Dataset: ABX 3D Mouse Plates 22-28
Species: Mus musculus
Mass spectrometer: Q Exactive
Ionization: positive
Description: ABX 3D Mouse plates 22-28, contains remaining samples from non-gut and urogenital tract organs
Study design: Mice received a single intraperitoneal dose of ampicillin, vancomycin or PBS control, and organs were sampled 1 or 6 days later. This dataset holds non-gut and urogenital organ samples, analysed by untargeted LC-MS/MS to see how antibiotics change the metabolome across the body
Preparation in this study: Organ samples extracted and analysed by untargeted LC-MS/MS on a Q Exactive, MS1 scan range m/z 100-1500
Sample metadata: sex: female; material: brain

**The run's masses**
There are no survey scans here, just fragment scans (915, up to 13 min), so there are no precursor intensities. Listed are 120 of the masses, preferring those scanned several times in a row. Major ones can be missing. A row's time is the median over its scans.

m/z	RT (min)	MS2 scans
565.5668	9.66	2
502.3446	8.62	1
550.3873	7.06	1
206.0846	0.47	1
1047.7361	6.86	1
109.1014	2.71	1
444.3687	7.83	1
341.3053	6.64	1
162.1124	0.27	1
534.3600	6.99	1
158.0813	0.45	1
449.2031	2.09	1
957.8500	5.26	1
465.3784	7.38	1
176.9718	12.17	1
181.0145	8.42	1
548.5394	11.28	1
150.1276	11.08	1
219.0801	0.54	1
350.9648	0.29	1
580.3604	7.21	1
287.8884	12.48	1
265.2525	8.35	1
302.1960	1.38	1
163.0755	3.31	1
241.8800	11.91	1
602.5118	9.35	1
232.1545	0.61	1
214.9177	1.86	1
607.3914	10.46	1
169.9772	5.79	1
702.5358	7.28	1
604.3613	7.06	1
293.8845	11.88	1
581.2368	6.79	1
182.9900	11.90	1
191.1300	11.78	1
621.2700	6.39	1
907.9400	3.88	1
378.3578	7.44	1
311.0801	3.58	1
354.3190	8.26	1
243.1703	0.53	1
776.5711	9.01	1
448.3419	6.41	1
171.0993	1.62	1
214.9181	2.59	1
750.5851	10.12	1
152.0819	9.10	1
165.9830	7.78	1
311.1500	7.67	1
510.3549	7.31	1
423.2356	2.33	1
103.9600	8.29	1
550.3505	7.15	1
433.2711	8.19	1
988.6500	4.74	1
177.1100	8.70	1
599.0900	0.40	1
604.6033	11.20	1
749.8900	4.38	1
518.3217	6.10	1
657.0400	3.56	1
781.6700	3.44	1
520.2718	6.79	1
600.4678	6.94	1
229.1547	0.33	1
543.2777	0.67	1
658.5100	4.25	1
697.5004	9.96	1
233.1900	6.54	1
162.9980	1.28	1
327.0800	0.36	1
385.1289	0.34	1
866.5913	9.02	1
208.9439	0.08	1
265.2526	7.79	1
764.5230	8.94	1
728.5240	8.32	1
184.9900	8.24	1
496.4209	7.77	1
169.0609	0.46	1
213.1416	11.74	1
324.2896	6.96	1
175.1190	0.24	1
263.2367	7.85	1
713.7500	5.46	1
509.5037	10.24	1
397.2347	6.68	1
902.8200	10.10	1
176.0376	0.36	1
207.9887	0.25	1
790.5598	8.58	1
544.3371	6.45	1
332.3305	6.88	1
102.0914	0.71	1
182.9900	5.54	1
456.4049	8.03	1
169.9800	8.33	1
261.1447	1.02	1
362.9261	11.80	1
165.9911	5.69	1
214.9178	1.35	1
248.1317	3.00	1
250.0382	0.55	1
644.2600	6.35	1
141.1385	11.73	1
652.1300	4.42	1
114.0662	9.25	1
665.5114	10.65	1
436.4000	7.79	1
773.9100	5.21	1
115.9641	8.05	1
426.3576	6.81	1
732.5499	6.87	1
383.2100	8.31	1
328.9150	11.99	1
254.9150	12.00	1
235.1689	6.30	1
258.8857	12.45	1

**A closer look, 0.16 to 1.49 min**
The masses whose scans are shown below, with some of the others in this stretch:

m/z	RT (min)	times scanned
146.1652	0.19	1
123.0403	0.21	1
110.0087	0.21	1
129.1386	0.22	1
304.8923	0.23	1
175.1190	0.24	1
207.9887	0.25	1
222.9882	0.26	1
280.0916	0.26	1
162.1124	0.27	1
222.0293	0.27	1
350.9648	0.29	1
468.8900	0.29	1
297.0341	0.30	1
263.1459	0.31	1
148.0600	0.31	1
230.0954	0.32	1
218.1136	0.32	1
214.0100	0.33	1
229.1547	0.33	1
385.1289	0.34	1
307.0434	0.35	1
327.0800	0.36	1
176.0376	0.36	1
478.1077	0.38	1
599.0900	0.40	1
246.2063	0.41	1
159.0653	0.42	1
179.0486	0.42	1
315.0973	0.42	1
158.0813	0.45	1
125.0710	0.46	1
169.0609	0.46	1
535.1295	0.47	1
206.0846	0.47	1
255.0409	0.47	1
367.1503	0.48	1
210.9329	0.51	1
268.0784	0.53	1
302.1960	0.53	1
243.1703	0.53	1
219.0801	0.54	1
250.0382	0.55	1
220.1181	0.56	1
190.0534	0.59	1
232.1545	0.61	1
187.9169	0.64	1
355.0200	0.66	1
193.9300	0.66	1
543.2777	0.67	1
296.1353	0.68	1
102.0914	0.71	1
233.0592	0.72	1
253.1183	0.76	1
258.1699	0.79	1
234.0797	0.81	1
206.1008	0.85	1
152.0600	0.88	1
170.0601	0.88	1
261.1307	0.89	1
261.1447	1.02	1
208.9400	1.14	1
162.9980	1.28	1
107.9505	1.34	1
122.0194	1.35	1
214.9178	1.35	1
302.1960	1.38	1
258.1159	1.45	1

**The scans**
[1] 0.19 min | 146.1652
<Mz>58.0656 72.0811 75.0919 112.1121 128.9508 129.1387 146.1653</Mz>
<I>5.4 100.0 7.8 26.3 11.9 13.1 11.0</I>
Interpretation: C7H19N3, seen as [M+H]+. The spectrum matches spermidine, NCCCCNCCCN (MSI level 2). Class: Organic nitrogen compounds / Organonitrogen compounds.
Assigned peaks: 146.1653: C7H20N3+ precursor; 129.1387: C7H17N2+ (loss of NH3); 75.0919: C3H11N2+ (loss of C4H9N); 72.0811: C4H10N+ from *CCCCN; 58.0656: C3H8N+ (loss of C4H12N2)

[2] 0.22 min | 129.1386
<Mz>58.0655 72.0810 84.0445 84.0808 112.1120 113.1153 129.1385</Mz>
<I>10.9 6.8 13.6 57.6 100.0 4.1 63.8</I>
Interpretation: Appears at about the same time as scan 1, and the two masses fit one molecule, C7H19N3, as [M+H]+ there and [M+H-NH3]+ here. The ion is then C7H17N2+.
Assigned peaks: 129.1385: C7H17N2+ precursor; 112.1120: C7H14N+ (loss of NH3); 84.0808: C5H10N+ (loss of C2H7N); 72.0810: C4H10N+ (loss of C3H7N); 58.0655: C3H8N+ (loss of C4H9N)

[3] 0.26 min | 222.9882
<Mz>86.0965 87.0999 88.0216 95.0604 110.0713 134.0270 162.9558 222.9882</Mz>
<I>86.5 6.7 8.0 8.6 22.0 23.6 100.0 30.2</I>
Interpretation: No confident match or formula.

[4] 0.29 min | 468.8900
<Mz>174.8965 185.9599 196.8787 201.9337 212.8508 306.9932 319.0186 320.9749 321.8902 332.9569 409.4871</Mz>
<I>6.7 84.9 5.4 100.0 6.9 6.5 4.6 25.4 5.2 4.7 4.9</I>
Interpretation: Likely inorganic or metal-containing ion. (p = 0.80)

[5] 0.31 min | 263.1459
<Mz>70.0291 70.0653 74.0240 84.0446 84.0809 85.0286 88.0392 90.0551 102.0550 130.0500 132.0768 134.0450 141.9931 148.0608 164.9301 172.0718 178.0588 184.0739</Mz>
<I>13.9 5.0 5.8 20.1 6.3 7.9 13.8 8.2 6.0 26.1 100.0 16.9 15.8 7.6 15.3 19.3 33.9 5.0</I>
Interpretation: Ion formula C8H19N6O4+; adduct and structure open. (p = 0.95). Likely class: Carboxylic acids and derivatives.
Assigned peaks: 172.0718: C6H10N3O3+ (loss of C2H9N3O); 148.0608: C5H10NO4+ (loss of C3H9N5); 134.0450: C4H8NO4+ (loss of C4H11N5); 132.0768: C4H10N3O2+ (loss of C4H9N3O2); 130.0500: C5H8NO3+ (loss of C3H11N5O); 102.0550: C4H8NO2+ (loss of C4H11N5O2); 90.0551: C3H8NO2+ (loss of C5H11N5O2); 88.0392: C3H6NO2+ (loss of C5H13N5O2); 85.0286: C4H5O2+ (loss of C4H14N6O2); 84.0809: C5H10N+ (loss of C3H9N5O4); 84.0446: C4H6NO+ (loss of C4H13N5O3); 74.0240: C2H4NO2+ (loss of C6H15N5O2); 70.0653: C4H8N+ (loss of C4H11N5O4); 70.0291: C3H4NO+ (loss of C5H15N5O3)

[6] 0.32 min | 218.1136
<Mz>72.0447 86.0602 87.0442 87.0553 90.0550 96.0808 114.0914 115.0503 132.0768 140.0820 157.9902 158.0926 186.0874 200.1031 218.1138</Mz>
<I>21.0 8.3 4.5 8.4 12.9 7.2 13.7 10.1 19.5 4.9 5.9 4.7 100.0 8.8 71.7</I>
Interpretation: Ion formula C8H16N3O4+; adduct and structure open. (p = 0.98). Likely class: Carboxylic acids and derivatives.
Assigned peaks: 218.1138: C8H16N3O4+ precursor; 200.1031: C8H14N3O3+ (loss of H2O); 186.0874: C7H12N3O3+ (loss of CH4O); 158.0926: C6H12N3O2+ (loss of C2H4O2); 140.0820: C6H10N3O+ (loss of C2H6O3); 132.0768: C4H10N3O2+ (loss of C4H6O2); 115.0503: C4H7N2O2+ (loss of C4H9NO2); 114.0914: C6H12NO+ (loss of C2H4N2O3); 96.0808: C6H10N+ (loss of C2H6N2O4); 90.0550: C3H8NO2+ (loss of C5H8N2O2); 87.0553: C3H7N2O+ (loss of C5H9NO3); 87.0442: C4H7O2+ (loss of C4H9N3O2); 86.0602: C4H8NO+ (loss of C4H8N2O3); 72.0447: C3H6NO+ (loss of C5H10N2O3)

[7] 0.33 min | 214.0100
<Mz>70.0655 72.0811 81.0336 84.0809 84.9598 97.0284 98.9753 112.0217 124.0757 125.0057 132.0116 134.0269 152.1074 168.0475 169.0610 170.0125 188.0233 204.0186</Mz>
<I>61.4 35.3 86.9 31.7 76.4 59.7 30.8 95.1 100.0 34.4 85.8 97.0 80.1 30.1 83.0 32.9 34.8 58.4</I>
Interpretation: No annotation.

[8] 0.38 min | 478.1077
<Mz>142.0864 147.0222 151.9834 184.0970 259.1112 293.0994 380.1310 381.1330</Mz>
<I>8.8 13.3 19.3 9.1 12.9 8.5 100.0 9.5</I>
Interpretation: Losses from the precursor: H3PO4 to 380.1310. Small ions: 142.0864 C7H12NO2+.

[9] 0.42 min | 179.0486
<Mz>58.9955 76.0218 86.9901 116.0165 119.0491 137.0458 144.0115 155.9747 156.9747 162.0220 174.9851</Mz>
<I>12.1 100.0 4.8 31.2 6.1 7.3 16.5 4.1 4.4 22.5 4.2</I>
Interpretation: Likely formula C5H10N2O3S ([M+H]+, ion C5H11N2O3S+). (p = 0.91). Likely class: Carboxylic acids and derivatives.
Assigned peaks: 162.0220: C5H8NO3S+ (loss of NH3); 144.0115: C5H6NO2S+ (loss of H2O + NH3); 116.0165: C4H6NOS+ (loss of CH5NO2); 86.9901: C3H3OS+ (loss of C2H8N2O2); 76.0218: C2H6NS+ (loss of C3H5NO3); 58.9955: C2H3S+ (loss of C3H8N2O3)
Ranked candidates for C5H10N2O3S [M+H]+: Cys-gly, NC(CS)C(=O)NCC(=O)O: 0.38; formamidomethyl (2R)-2-amino-3-sulfanylpropanoate, NC(CS)C(=O)OCNC=O: 0.04; none of these: 0.58

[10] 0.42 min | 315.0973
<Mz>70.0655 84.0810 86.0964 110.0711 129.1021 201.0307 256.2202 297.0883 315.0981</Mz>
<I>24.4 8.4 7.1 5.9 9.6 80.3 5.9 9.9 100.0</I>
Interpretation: Small ions: 129.1021 C6H13N2O+, 110.0711 C5H8N3+, 86.0964 C5H12N+, 84.0810 C5H10N+, 70.0655 C4H8N+. Possible markers: 70.0655 (proline immonium).

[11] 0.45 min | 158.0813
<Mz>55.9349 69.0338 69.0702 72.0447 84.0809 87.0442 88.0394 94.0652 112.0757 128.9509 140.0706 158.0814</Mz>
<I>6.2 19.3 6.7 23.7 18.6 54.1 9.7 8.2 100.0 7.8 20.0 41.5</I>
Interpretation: Ion formula C7H12NO3+; adduct and structure open. (p = 0.94).
Assigned peaks: 158.0814: C7H12NO3+ precursor; 140.0706: C7H10NO2+ (loss of H2O); 112.0757: C6H10NO+ (loss of CH2O2); 94.0652: C6H8N+ (loss of CH2O2 + H2O); 88.0394: C3H6NO2+ (loss of C4H6O); 87.0442: C4H7O2+ (loss of C3H5NO); 84.0809: C5H10N+ (loss of C2H2O3); 72.0447: C3H6NO+ (loss of C4H6O2); 69.0702: C5H9+ (loss of C2H3NO3); 69.0338: C4H5O+ (loss of C3H7NO2)

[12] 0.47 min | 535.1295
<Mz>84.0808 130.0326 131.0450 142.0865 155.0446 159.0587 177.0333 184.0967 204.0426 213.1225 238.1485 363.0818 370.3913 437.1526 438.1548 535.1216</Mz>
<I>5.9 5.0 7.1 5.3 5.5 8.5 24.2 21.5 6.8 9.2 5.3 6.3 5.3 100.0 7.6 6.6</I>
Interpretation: Likely formula C16H31N4O10PS2 ([M+H]+, ion C16H32N4O10PS2+). (p = 0.71). Likely class: Carboxylic acids and derivatives.
Assigned peaks: 437.1526: C16H29N4O6S2+ (loss of H3PO4); 213.1225: C10H17N2O3+; 204.0426: C7H11NO4P+; 184.0967: C9H14NO3+; 159.0587: C6H11N2OS+; 155.0446: C6H7N2O3+; 142.0865: C7H12NO2+; 131.0450: C4H7N2O3+; 130.0326: C5H8NOS+; 84.0808: C5H10N+

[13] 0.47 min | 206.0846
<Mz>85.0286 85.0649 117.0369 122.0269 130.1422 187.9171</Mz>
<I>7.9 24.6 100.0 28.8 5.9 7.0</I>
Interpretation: Likely formula C8H15NO3S ([M+H]+, ion C8H16NO3S+). (p = 0.89). Likely class: Carboxylic acids and derivatives.
Assigned peaks: 122.0269: C3H8NO2S+ (loss of C5H8O); 117.0369: C5H9OS+ (loss of C3H7NO2); 85.0649: C5H9O+ (loss of C3H7NO2S); 85.0286: C4H5O2+ (loss of C4H11NOS)
Ranked candidates for C8H15NO3S [M+H]+: CCC(=O)CCSCC(N)C(=O)O (in silico): 0.20; none of these: 0.80

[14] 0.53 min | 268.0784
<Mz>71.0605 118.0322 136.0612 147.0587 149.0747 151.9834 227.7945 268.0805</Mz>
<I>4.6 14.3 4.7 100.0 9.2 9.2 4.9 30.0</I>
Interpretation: Likely formula C8H17N3O3S2 ([M+H]+, ion C8H18N3O3S2+). (p = 0.95). Likely class: Carboxylic acids and derivatives.
Assigned peaks: 268.0805: C8H18N3O3S2+ precursor; 151.9834: C3H6NO2S2+ (loss of C5H12N2O); 149.0747: C5H13N2OS+ (loss of C3H5NO2S); 147.0587: C5H11N2OS+ (loss of C3H7NO2S); 118.0322: C4H8NOS+ (loss of C4H10N2O2S); 71.0605: C3H7N2+ (loss of C5H11NO3S2)
Ranked candidates for C8H17N3O3S2 [M+H]+: NCCC(=O)NCCSSCC(N)C(=O)O (in silico): 0.21; none of these: 0.79

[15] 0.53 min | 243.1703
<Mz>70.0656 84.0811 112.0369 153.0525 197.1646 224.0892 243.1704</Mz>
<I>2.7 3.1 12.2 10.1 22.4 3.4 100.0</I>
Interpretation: Ion formula C12H23N2O3+; adduct and structure open. (p = 0.94). Likely class: Carboxylic acids and derivatives.
Assigned peaks: 243.1704: C12H23N2O3+ precursor; 197.1646: C11H21N2O+ (loss of CH2O2); 84.0811: C5H10N+ (loss of C7H13NO3); 70.0656: C4H8N+ (loss of C8H15NO3)

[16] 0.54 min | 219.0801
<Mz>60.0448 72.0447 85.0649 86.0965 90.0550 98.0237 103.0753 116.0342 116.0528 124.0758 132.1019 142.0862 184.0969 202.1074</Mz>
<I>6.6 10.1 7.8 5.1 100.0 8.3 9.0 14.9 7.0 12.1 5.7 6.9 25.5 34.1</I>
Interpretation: Likely formula C8H14N2O3S ([M+H]+, ion C8H15N2O3S+). (p = 0.82). Likely class: Carboxylic acids and derivatives. A better scan would help confirm this.
Assigned peaks: 142.0862: C7H12NO2+ (loss of CH3NOS); 132.1019: C6H14NO2+ (loss of C2HNOS); 124.0758: C7H10NO+ (loss of CH5NO2S); 116.0528: C5H10NS+ (loss of C3H5NO3); 116.0342: C4H6NO3+ (loss of C4H9NS); 103.0753: C5H11O2+ (loss of C3H4N2OS); 98.0237: C4H4NO2+ (loss of C4H11NOS); 90.0550: C3H8NO2+ (loss of C5H7NOS); 86.0965: C5H12N+ (loss of C3H3NO3S); 85.0649: C5H9O+ (loss of C3H6N2O2S); 72.0447: C3H6NO+ (loss of C5H9NO2S); 60.0448: C2H6NO+ (loss of C6H9NO2S)

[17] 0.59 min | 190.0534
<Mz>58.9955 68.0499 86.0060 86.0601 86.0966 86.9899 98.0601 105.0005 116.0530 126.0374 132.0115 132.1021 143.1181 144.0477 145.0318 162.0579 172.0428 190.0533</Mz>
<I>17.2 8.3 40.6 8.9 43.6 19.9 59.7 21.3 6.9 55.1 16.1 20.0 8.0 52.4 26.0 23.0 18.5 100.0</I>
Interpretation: Ion formula C7H12NO3S+; adduct and structure open. (p = 0.99). Likely class: Carboxylic acids and derivatives.
Assigned peaks: 190.0533: C7H12NO3S+ precursor; 172.0428: C7H10NO2S+ (loss of H2O); 162.0579: C6H12NO2S+ (loss of CO); 145.0318: C6H9O2S+ (loss of CH3NO); 144.0477: C6H10NOS+ (loss of CH2O2); 132.0115: C4H6NO2S+ (loss of C3H6O); 126.0374: C6H8NS+ (loss of CH2O2 + H2O); 116.0530: C5H10NS+ (loss of C2H2O3); 105.0005: C3H5O2S+ (loss of C4H7NO); 98.0601: C5H8NO+ (loss of C2H4O2S); 86.9899: C3H3OS+ (loss of C4H9NO2); 86.0966: C5H12N+ (loss of C2O3S); 86.0601: C4H8NO+ (loss of C3H4O2S); 86.0060: C3H4NS+ (loss of C4H8O3); 68.0499: C4H6N+ (loss of C3H6O3S); 58.9955: C2H3S+ (loss of C5H9NO3)

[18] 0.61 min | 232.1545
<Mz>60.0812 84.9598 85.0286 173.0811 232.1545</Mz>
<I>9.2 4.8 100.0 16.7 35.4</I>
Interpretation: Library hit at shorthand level: CAR 4:0 | C11H21NO4 | [M+H]+. Belongs to acylcarnitine.
Assigned peaks: 232.1545: C11H22NO4+ precursor; 173.0811: C8H13O4+ (loss of C3H9N); 85.0286: C4H5O2+ (loss of C7H17NO2); 60.0812: C3H10N+ (loss of C8H12O4)

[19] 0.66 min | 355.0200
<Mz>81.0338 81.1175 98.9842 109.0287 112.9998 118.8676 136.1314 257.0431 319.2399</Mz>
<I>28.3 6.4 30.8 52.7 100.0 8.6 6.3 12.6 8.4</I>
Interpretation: Likely formula C7H16O12P2 ([M+H]+, ion C7H17O12P2+). (p = 0.99). Likely class: Organooxygen compounds.
Assigned peaks: 257.0431: C7H14O8P+ (loss of H3PO4); 112.9998: CH6O4P+; 109.0287: C6H5O2+; 98.9842: H4O4P+; 81.0338: C5H5O+
Ranked candidates for C7H16O12P2 [M+H]+: COP(=O)(O)OC1C(O)C(O)C(O)C(O)C1OP(=O)(O)O (in silico): 0.11; COP(=O)(O)OC1C(O)C(O)C(OP(=O)(O)O)C(O)C1O (in silico): 0.05; COP(=O)(O)OC1C(O)C(O)C(O)C(OP(=O)(O)O)C1O (in silico): 0.05; none of these: 0.79

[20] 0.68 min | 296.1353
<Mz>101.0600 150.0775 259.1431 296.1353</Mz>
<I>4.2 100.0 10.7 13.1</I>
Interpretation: Likely formula C12H17N5O4 ([M+H]+, ion C12H18N5O4+). (p = 0.83).
Assigned peaks: 296.1353: C12H18N5O4+ precursor; 150.0775: C6H8N5+ (loss of C6H10O4); 101.0600: C5H9O2+ (loss of C7H9N5O2)

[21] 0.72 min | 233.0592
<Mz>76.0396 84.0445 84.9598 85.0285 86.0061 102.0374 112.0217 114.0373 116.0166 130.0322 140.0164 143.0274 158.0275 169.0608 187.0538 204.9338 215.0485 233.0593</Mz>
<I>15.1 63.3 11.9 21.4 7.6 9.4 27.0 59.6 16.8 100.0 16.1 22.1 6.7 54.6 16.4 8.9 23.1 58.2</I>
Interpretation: Ion formula C8H13N2O4S+; adduct and structure open. (p = 0.99). Likely class: Carboxylic acids and derivatives.
Assigned peaks: 233.0593: C8H13N2O4S+ precursor; 215.0485: C8H11N2O3S+ (loss of H2O); 187.0538: C7H11N2O2S+ (loss of CH2O2); 169.0608: C7H9N2O3+ (loss of CH4OS); 158.0275: C6H8NO2S+ (loss of C2H5NO2); 143.0274: C5H7N2OS+ (loss of C3H6O3); 140.0164: C6H6NOS+ (loss of C2H7NO3); 130.0322: C5H8NOS+ (loss of C3H5NO3); 116.0166: C4H6NOS+ (loss of C4H7NO3); 114.0373: C5H8NS+ (loss of C3H5NO4); 112.0217: C5H6NS+ (loss of C3H7NO4); 102.0374: C4H8NS+ (loss of C4H5NO4); 86.0061: C3H4NS+ (loss of C5H9NO4); 85.0285: C4H5O2+ (loss of C4H8N2O2S); 84.0445: C4H6NO+ (loss of C4H7NO3S); 76.0396: C2H6NO2+ (loss of C6H7NO2S)

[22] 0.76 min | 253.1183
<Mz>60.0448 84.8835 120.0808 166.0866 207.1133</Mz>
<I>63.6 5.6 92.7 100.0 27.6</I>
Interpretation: [M+H]+ of C12H16N2O4: Ser-phe, NC(CO)C(=O)NC(Cc1ccccc1)C(=O)O, or an isomer much like it. (p = 0.93). Likely class: Carboxylic acids and derivatives.
Assigned peaks: 207.1133: C11H15N2O2+ (loss of CH2O2); 166.0866: C9H12NO2+ (loss of C3H5NO2); 120.0808: C8H10N+ (loss of C4H7NO4); 60.0448: C2H6NO+ (loss of C10H11NO3)

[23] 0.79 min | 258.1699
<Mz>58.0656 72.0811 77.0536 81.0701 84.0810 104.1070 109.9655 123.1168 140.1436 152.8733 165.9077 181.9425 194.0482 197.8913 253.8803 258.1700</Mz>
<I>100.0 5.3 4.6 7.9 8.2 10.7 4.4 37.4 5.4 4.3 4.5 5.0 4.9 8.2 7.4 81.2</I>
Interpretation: Likely formula C13H23NO4 ([M+H]+, ion C13H24NO4+). (p = 0.96).
Assigned peaks: 258.1700: C13H24NO4+ precursor; 140.1436: C9H18N+ (loss of C4H6O4); 123.1168: C9H15+ (loss of C4H9NO4); 104.1070: C5H14NO+ (loss of C8H10O3); 84.0810: C5H10N+ (loss of C8H14O4); 81.0701: C6H9+ (loss of C7H15NO4); 72.0811: C4H10N+ (loss of C9H14O4); 58.0656: C3H8N+
Ranked candidates for C13H23NO4 [M+H]+: 4-oxo-4-(2,2,6,6-tetramethylpiperidin-4-yl)oxybutanoic acid, CC1(C)CC(OC(=O)CCC(=O)O)CC(C)(C)N1: 0.39; COC(=O)CC(=O)OC1CC(C)(C)NC(C)(C)C1: 0.07; none of these: 0.54

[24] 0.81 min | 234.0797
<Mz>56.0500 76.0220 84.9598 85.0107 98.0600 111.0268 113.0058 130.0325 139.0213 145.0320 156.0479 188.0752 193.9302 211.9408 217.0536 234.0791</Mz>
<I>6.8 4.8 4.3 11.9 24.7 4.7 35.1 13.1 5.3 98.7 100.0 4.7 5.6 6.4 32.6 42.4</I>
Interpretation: Likely formula C9H15NO4S ([M+H]+, ion C9H16NO4S+). (p = 0.96). Likely class: Carboxylic acids and derivatives.
Assigned peaks: 234.0791: C9H16NO4S+ precursor; 217.0536: C9H13O4S+ (loss of NH3); 156.0479: C7H10NOS+ (loss of C2H6O3); 145.0320: C6H9O2S+ (loss of C3H7NO2); 139.0213: C7H7OS+; 130.0325: C5H8NOS+ (loss of C4H8O3); 113.0058: C5H5OS+ (loss of C4H11NO3); 111.0268: C6H7S+ (loss of C3H9NO4); 98.0600: C5H8NO+ (loss of C4H8O3S); 85.0107: C4H5S+ (loss of C5H11NO4); 76.0220: C2H6NS+ (loss of C7H10O4); 56.0500: C3H6N+ (loss of C6H10O4S)
Ranked candidates for C9H15NO4S [M+H]+: COC(=O)CCCC1NC(C(=O)O)CS1 (in silico): 0.11; COC1COCCC12NC(C(=O)O)CS2: 0.06; COC(=O)CCC1(C)NC(C(=O)O)CS1 (in silico): 0.04; none of these: 0.79

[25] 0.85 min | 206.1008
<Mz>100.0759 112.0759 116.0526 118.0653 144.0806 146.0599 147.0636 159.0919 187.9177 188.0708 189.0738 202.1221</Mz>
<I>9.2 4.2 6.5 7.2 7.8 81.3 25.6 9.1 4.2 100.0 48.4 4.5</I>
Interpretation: [M+H]+ of C11H12N2O2, probably Tryptophan, NC(Cc1c[nH]c2ccccc12)C(=O)O. (p = 0.77) Likely class: Indoles and derivatives. The selected precursor is its M+1 isotope peak.

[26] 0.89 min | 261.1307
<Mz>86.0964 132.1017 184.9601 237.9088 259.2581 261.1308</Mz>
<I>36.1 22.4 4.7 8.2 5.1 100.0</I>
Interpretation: Small ions: 86.0964 C5H12N+. Possible markers: 86.0964 (leucine or isoleucine immonium).

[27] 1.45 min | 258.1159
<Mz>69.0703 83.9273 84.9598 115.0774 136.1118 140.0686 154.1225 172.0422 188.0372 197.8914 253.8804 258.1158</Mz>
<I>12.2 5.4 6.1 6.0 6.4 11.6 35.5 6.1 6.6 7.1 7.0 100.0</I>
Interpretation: Small ions: 136.1118 C9H14N+, 69.0703 C5H9+.

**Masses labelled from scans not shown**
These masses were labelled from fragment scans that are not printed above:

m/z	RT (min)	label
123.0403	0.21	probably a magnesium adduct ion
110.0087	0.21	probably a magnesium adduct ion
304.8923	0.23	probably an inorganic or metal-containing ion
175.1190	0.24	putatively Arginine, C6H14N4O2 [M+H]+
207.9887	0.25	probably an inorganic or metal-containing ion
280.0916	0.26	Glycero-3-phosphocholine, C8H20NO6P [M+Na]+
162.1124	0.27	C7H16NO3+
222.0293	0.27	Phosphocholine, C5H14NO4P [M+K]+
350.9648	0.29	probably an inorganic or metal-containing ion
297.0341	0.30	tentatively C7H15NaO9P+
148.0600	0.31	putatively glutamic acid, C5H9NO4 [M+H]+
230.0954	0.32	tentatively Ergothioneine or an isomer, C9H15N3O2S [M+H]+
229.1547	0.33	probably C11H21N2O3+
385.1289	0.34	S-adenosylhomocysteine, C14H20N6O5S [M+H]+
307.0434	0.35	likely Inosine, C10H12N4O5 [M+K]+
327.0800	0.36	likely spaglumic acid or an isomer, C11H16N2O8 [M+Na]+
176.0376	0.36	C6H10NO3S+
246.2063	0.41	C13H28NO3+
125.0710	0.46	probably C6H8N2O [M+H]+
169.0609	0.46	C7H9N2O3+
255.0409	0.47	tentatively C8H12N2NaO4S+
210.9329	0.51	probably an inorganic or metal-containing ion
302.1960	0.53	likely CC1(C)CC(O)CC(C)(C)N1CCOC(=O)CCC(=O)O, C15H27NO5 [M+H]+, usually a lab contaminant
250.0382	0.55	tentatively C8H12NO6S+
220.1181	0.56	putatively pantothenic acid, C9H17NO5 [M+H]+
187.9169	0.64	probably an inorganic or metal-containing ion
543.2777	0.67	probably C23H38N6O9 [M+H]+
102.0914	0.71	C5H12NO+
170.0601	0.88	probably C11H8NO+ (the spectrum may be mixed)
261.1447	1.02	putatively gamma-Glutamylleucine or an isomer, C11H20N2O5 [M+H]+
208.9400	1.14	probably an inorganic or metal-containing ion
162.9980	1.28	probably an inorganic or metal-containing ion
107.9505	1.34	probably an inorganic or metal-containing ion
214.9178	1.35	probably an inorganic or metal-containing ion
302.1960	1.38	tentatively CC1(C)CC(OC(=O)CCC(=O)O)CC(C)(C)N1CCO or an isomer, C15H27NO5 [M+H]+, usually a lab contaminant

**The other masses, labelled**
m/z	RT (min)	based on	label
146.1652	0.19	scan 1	putatively spermidine, C7H19N3 [M+H]+
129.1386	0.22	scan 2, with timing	probably [M+H-NH3]+ of the molecule that gives 146.1652 (putatively spermidine)
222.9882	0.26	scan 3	unknown
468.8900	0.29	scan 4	probably an inorganic or metal-containing ion
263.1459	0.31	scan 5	C8H19N6O4+
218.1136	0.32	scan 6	C8H16N3O4+
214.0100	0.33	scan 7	unknown
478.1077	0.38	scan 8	unknown
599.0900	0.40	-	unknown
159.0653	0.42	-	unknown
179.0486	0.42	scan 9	probably C5H10N2O3S [M+H]+
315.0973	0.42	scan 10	unknown
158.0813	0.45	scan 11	C7H12NO3+
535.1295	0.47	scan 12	probably C16H31N4O10PS2 [M+H]+
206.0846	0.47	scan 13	probably C8H15NO3S [M+H]+
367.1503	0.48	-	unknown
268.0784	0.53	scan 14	probably C8H17N3O3S2 [M+H]+
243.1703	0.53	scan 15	C12H23N2O3+
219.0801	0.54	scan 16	probably C8H14N2O3S [M+H]+
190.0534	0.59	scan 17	C7H12NO3S+
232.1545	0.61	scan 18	putatively CAR 4:0, C11H21NO4 [M+H]+
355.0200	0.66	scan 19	probably C7H16O12P2 [M+H]+
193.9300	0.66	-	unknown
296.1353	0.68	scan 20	probably C12H17N5O4 [M+H]+
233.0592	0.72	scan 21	C8H13N2O4S+
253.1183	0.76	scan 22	Ser-phe or an isomer, C12H16N2O4 [M+H]+
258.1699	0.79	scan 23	probably C13H23NO4 [M+H]+
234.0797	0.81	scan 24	probably C9H15NO4S [M+H]+
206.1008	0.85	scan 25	perhaps an isotope peak of C11H13N2O2+
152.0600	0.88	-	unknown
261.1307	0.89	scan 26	unknown
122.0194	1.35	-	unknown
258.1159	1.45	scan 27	unknown

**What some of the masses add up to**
- At 0.19 min, 2 masses probably come from one molecule, putatively spermidine (C7H19N3): 146.1652 [M+H]+ and 129.1386 [M+H-NH3]+.